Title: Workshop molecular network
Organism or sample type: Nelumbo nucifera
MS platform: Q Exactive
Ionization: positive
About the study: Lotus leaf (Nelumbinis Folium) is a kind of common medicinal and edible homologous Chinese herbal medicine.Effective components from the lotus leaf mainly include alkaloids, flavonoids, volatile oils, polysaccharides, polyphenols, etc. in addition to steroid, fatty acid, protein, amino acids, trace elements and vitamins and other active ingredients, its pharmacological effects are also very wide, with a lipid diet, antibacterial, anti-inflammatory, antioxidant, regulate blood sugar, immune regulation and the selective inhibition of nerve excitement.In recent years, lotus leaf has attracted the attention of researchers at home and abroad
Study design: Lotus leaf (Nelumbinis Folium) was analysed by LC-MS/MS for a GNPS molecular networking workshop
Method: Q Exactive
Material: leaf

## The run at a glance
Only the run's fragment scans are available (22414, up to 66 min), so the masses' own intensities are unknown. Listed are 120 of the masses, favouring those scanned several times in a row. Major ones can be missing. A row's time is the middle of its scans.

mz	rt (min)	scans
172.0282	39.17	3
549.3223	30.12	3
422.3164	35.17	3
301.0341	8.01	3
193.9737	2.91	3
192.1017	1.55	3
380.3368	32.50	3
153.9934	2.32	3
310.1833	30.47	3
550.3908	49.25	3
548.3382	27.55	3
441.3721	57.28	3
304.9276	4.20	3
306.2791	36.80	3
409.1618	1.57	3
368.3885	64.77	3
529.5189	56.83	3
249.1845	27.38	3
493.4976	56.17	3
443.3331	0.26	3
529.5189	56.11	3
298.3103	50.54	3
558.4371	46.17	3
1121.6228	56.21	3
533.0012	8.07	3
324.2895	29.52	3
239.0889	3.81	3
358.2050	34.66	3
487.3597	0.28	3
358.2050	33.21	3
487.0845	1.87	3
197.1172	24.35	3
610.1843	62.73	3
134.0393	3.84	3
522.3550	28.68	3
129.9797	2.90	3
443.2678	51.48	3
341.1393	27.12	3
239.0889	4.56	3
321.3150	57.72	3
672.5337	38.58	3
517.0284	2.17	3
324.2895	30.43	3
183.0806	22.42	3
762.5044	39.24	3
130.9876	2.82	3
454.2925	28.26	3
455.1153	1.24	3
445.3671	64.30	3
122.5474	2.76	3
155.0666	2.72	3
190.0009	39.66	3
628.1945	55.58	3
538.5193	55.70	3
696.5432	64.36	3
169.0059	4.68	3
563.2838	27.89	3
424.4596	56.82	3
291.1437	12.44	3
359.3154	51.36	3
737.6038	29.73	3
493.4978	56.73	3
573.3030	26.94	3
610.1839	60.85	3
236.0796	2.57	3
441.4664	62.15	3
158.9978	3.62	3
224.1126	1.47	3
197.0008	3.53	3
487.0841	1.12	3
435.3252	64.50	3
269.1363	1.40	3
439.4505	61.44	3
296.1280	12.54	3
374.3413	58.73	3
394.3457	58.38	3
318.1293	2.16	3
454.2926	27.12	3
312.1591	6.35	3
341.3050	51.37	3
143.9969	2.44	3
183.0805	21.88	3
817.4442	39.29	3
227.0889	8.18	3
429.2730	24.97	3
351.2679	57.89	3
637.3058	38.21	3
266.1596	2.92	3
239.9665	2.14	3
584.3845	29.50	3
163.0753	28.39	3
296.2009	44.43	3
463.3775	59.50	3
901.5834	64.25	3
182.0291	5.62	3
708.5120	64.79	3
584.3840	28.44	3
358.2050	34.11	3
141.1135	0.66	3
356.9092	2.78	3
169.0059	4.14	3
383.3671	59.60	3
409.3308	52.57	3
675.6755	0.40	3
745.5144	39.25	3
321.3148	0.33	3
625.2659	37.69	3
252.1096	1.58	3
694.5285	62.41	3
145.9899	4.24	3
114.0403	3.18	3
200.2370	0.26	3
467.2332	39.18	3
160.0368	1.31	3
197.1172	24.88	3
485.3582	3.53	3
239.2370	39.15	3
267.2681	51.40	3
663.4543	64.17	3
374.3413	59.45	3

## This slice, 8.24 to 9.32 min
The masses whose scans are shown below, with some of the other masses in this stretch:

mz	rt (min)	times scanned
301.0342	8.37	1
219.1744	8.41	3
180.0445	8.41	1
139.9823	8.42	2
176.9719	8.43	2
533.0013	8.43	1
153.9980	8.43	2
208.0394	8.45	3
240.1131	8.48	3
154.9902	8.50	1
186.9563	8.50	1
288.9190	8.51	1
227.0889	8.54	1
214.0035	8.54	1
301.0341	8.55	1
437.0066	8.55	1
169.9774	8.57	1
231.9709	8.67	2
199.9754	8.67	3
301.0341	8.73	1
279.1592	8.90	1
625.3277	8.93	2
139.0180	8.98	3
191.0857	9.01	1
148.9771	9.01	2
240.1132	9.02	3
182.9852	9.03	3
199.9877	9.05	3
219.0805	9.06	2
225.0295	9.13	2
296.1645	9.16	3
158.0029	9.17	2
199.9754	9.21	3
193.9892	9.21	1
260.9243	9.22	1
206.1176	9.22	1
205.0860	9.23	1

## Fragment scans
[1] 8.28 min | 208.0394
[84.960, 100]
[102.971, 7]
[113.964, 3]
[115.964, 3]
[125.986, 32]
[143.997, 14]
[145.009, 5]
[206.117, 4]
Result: Likely calcium adduct ion: CaC7H10N3O2+. Confidence 0.80.

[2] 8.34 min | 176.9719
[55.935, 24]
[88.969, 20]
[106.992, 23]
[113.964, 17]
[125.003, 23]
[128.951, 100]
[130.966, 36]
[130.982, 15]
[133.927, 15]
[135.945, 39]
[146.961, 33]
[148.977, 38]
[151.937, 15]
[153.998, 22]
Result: Likely inorganic or metal-containing ion. Confidence 0.80.

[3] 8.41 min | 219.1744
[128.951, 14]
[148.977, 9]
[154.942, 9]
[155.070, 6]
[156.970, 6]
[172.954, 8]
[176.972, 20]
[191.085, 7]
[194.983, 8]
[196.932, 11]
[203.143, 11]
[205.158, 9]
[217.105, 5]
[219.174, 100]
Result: Unknown.

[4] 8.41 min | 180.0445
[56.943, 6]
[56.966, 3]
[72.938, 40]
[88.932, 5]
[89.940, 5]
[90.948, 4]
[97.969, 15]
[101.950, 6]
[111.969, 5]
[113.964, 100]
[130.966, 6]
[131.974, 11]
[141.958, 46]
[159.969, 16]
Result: Likely inorganic or metal-containing ion. Confidence 0.80.

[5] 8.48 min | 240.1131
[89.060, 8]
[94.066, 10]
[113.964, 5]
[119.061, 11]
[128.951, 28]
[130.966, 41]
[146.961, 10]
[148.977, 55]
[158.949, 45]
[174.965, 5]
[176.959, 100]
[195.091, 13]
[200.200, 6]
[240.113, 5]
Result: Mass differences fit CH3NO to 195.091. Ion formula probably C14H14N3O+. The call may need more than this one scan. Much of the strong signal is not assigned to this ion.

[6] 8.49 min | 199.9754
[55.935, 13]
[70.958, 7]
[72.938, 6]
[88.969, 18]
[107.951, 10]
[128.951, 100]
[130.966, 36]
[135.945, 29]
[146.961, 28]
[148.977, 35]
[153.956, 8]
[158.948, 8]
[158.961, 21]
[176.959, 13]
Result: Likely inorganic or metal-containing ion. Confidence 0.80.

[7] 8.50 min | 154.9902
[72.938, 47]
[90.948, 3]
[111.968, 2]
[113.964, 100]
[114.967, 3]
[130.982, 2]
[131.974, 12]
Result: Likely inorganic or metal-containing ion. Confidence 0.80.

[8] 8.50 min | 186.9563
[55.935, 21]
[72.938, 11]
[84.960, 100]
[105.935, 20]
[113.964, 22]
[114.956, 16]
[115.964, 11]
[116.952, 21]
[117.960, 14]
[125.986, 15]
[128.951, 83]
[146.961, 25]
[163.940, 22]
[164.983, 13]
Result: Likely inorganic or metal-containing ion. Confidence 0.80.

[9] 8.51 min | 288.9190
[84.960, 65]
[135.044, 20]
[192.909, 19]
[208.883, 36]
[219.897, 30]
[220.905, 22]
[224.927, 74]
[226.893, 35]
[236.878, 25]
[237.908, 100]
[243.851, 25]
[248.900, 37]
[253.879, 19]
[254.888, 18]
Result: Likely inorganic or metal-containing ion. Confidence 0.80.

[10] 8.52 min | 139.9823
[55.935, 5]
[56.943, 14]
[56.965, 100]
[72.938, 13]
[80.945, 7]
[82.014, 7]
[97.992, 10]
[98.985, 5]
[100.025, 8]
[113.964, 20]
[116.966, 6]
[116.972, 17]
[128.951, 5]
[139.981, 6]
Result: Likely inorganic or metal-containing ion. Confidence 0.80.

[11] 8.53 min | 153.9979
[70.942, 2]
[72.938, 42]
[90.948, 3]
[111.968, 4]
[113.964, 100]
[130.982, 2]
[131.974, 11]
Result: Likely inorganic or metal-containing ion. Confidence 0.80.

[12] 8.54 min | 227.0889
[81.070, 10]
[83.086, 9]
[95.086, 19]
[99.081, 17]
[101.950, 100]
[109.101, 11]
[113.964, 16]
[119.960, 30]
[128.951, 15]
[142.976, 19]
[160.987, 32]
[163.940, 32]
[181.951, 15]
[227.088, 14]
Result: Ion formula probably C9H16NaO5+. The call may need more than this one scan. Much of the strong signal is not assigned to this ion.

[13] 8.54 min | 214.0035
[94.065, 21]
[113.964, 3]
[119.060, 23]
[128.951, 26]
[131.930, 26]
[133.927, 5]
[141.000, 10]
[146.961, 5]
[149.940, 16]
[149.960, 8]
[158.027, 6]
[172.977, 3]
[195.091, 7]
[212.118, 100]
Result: Unknown.

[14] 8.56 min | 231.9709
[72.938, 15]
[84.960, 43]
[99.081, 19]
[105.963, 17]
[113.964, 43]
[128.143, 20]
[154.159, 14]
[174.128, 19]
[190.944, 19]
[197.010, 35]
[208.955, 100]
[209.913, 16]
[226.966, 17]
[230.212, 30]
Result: Unknown.

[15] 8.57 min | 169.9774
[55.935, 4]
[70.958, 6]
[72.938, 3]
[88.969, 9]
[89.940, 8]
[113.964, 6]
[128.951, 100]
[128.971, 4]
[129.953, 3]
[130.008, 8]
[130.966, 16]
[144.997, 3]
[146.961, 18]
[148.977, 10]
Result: Likely inorganic or metal-containing ion. Confidence 0.80.

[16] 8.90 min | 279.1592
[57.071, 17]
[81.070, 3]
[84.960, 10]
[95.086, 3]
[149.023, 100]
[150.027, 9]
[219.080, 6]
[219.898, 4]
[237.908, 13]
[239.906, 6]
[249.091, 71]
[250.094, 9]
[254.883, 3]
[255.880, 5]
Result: Assigned ions: 149.023 C8H5O3+, 57.071 C4H9+. Ion C16H23O4+, likely [M+H]+ of C16H22O4; structure open. Confidence 0.95. Likely class: Benzene and substituted derivatives.

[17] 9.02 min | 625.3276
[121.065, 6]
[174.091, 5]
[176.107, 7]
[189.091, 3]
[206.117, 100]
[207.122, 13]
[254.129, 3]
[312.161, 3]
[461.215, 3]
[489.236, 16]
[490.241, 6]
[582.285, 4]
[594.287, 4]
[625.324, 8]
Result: Assigned ions: 206.117 C12H16NO2+, 176.107 C11H14NO+, 121.065 C8H9O+. Ion C38H45N2O6+, likely [M+H]+ of C38H44N2O6; structure open. Confidence 0.97. Likely class: Isoquinolines and derivatives.

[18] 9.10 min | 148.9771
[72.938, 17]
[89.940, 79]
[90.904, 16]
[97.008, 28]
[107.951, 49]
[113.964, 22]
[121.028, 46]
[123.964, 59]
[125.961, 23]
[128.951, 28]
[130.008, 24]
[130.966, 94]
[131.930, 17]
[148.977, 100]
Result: Likely inorganic or metal-containing ion. Confidence 0.80.

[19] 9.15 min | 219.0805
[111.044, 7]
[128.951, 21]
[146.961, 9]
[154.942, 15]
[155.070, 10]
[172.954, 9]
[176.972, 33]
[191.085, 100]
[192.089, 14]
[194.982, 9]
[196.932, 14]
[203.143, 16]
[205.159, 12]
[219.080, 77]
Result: Mass differences fit CO to 191.085. Ion C16H11O+, likely [M+H]+ of C16H10O; structure open.

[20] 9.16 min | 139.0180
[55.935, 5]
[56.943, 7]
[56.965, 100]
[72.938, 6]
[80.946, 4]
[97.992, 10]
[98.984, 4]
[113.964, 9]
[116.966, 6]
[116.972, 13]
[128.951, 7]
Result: Likely inorganic or metal-containing ion. Confidence 0.80.

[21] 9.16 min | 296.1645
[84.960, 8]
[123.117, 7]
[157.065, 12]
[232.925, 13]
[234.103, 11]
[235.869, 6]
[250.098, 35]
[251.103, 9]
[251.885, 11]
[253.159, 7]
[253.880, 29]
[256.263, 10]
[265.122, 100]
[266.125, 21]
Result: Assigned product ions: 265.122 C18H17O2+, 157.065 C11H9O+. Ion formula C19H22NO2+; adduct and structure open. Confidence 1.00.

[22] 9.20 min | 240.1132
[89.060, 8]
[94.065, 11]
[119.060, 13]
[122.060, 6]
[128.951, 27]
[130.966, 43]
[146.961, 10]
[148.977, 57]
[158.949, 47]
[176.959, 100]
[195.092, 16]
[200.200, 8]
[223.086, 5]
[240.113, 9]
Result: Mass differences fit CH3NO to 195.092. Ion formula probably C14H14N3O+. The call may need more than this one scan. Much of the strong signal is not assigned to this ion.

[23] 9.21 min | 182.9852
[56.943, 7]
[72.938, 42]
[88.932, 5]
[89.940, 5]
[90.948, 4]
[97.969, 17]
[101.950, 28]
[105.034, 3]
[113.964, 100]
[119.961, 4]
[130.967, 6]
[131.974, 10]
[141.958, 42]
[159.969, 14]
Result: Likely inorganic or metal-containing ion. Confidence 0.80.

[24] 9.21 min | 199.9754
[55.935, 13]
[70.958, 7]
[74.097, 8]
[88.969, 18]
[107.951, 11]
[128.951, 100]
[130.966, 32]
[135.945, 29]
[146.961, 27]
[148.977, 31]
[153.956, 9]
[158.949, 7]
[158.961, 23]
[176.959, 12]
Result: Likely inorganic or metal-containing ion. Confidence 0.80.

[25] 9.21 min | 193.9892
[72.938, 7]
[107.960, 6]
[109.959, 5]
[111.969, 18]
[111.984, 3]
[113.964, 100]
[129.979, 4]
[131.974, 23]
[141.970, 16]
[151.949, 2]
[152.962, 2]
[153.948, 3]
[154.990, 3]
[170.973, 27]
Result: Likely inorganic or metal-containing ion. Confidence 0.80.

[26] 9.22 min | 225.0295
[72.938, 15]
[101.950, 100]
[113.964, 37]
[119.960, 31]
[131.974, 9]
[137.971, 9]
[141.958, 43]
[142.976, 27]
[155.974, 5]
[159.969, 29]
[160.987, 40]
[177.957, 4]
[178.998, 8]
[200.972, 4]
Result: Likely inorganic or metal-containing ion. Confidence 0.80.

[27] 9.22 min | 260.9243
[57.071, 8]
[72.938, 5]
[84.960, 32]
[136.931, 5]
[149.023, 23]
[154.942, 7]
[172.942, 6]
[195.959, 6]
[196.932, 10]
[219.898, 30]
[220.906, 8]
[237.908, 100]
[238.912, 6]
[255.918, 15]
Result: Likely inorganic or metal-containing ion. Confidence 0.80.

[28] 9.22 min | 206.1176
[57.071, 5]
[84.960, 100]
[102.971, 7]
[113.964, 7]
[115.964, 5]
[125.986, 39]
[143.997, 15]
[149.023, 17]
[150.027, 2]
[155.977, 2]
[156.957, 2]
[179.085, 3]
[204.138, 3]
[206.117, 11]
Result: Likely calcium adduct ion: CaC6H20N3O2+. Confidence 0.56.

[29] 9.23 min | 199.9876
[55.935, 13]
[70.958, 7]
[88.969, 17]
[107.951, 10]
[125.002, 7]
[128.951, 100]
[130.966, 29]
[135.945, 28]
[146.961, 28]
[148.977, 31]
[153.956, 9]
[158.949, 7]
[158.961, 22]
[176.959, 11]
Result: Likely inorganic or metal-containing ion. Confidence 0.80.

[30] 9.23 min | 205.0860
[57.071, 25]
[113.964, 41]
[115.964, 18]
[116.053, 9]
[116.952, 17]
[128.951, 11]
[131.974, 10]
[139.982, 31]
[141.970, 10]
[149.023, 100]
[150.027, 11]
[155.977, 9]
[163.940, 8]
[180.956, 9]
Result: Mass differences fit C4H8 to 149.023. Fragments: 149.023 C8H5O3+, 57.071 C4H9+. Ion formula probably C12H13O3+.

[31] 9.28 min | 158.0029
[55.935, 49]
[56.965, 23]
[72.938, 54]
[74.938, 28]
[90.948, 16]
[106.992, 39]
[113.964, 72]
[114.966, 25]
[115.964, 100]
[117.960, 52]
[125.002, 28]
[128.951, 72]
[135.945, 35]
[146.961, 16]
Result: Likely inorganic or metal-containing ion. Confidence 0.80.

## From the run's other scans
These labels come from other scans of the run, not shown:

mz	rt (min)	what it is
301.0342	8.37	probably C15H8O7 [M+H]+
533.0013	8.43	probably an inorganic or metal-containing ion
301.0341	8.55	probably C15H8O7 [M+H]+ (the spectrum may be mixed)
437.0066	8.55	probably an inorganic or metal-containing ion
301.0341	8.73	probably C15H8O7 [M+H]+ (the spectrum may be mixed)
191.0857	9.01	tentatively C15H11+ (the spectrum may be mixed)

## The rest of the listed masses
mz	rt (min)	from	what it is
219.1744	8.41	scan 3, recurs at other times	no label (perhaps background, or a peak's tail)
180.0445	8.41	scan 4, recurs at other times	probably an inorganic or metal-containing ion (perhaps background, or a peak's tail)
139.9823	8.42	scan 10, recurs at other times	probably an inorganic or metal-containing ion (perhaps background, or a peak's tail)
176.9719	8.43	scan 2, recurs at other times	probably an inorganic or metal-containing ion (perhaps background, or a peak's tail)
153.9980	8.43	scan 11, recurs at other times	probably an inorganic or metal-containing ion (perhaps background, or a peak's tail)
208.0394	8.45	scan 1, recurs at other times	probably a calcium adduct ion (perhaps background, or a peak's tail)
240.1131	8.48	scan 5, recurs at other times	tentatively C14H14N3O+ (the spectrum may be mixed) (perhaps background, or a peak's tail)
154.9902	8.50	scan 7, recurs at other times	probably an inorganic or metal-containing ion (perhaps background, or a peak's tail)
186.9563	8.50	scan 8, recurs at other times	probably an inorganic or metal-containing ion (perhaps background, or a peak's tail)
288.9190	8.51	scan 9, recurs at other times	probably an inorganic or metal-containing ion (perhaps background, or a peak's tail)
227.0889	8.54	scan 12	tentatively C9H16NaO5+ (the spectrum may be mixed)
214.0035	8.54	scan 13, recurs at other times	no label (perhaps background, or a peak's tail)
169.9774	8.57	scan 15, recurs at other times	probably an inorganic or metal-containing ion (perhaps background, or a peak's tail)
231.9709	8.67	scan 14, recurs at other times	no label (perhaps background, or a peak's tail)
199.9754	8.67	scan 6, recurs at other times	probably an inorganic or metal-containing ion (perhaps background, or a peak's tail)
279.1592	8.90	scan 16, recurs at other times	probably C16H22O4 [M+H]+ (perhaps background, or a peak's tail)
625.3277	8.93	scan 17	probably C38H44N2O6 [M+H]+
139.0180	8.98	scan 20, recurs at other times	probably an inorganic or metal-containing ion (perhaps background, or a peak's tail)
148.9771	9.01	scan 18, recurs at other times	probably an inorganic or metal-containing ion (perhaps background, or a peak's tail)
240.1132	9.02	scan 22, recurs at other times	tentatively C14H14N3O+ (the spectrum may be mixed) (perhaps background, or a peak's tail)
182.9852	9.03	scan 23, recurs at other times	probably an inorganic or metal-containing ion (perhaps background, or a peak's tail)
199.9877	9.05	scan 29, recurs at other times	probably an inorganic or metal-containing ion (perhaps background, or a peak's tail)
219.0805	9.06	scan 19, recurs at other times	probably C16H10O [M+H]+ (perhaps background, or a peak's tail)
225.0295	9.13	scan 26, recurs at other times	probably an inorganic or metal-containing ion (perhaps background, or a peak's tail)
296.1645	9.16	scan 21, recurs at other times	C19H22NO2+ (perhaps background, or a peak's tail)
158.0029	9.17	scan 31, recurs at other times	probably an inorganic or metal-containing ion (perhaps background, or a peak's tail)
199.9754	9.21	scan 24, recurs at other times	probably an inorganic or metal-containing ion (perhaps background, or a peak's tail)
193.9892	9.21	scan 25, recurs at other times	probably an inorganic or metal-containing ion (perhaps background, or a peak's tail)
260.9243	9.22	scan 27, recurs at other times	probably an inorganic or metal-containing ion (perhaps background, or a peak's tail)
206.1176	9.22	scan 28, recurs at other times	probably a calcium adduct ion (perhaps background, or a peak's tail)
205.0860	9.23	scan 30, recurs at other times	tentatively C12H13O3+ (perhaps background, or a peak's tail)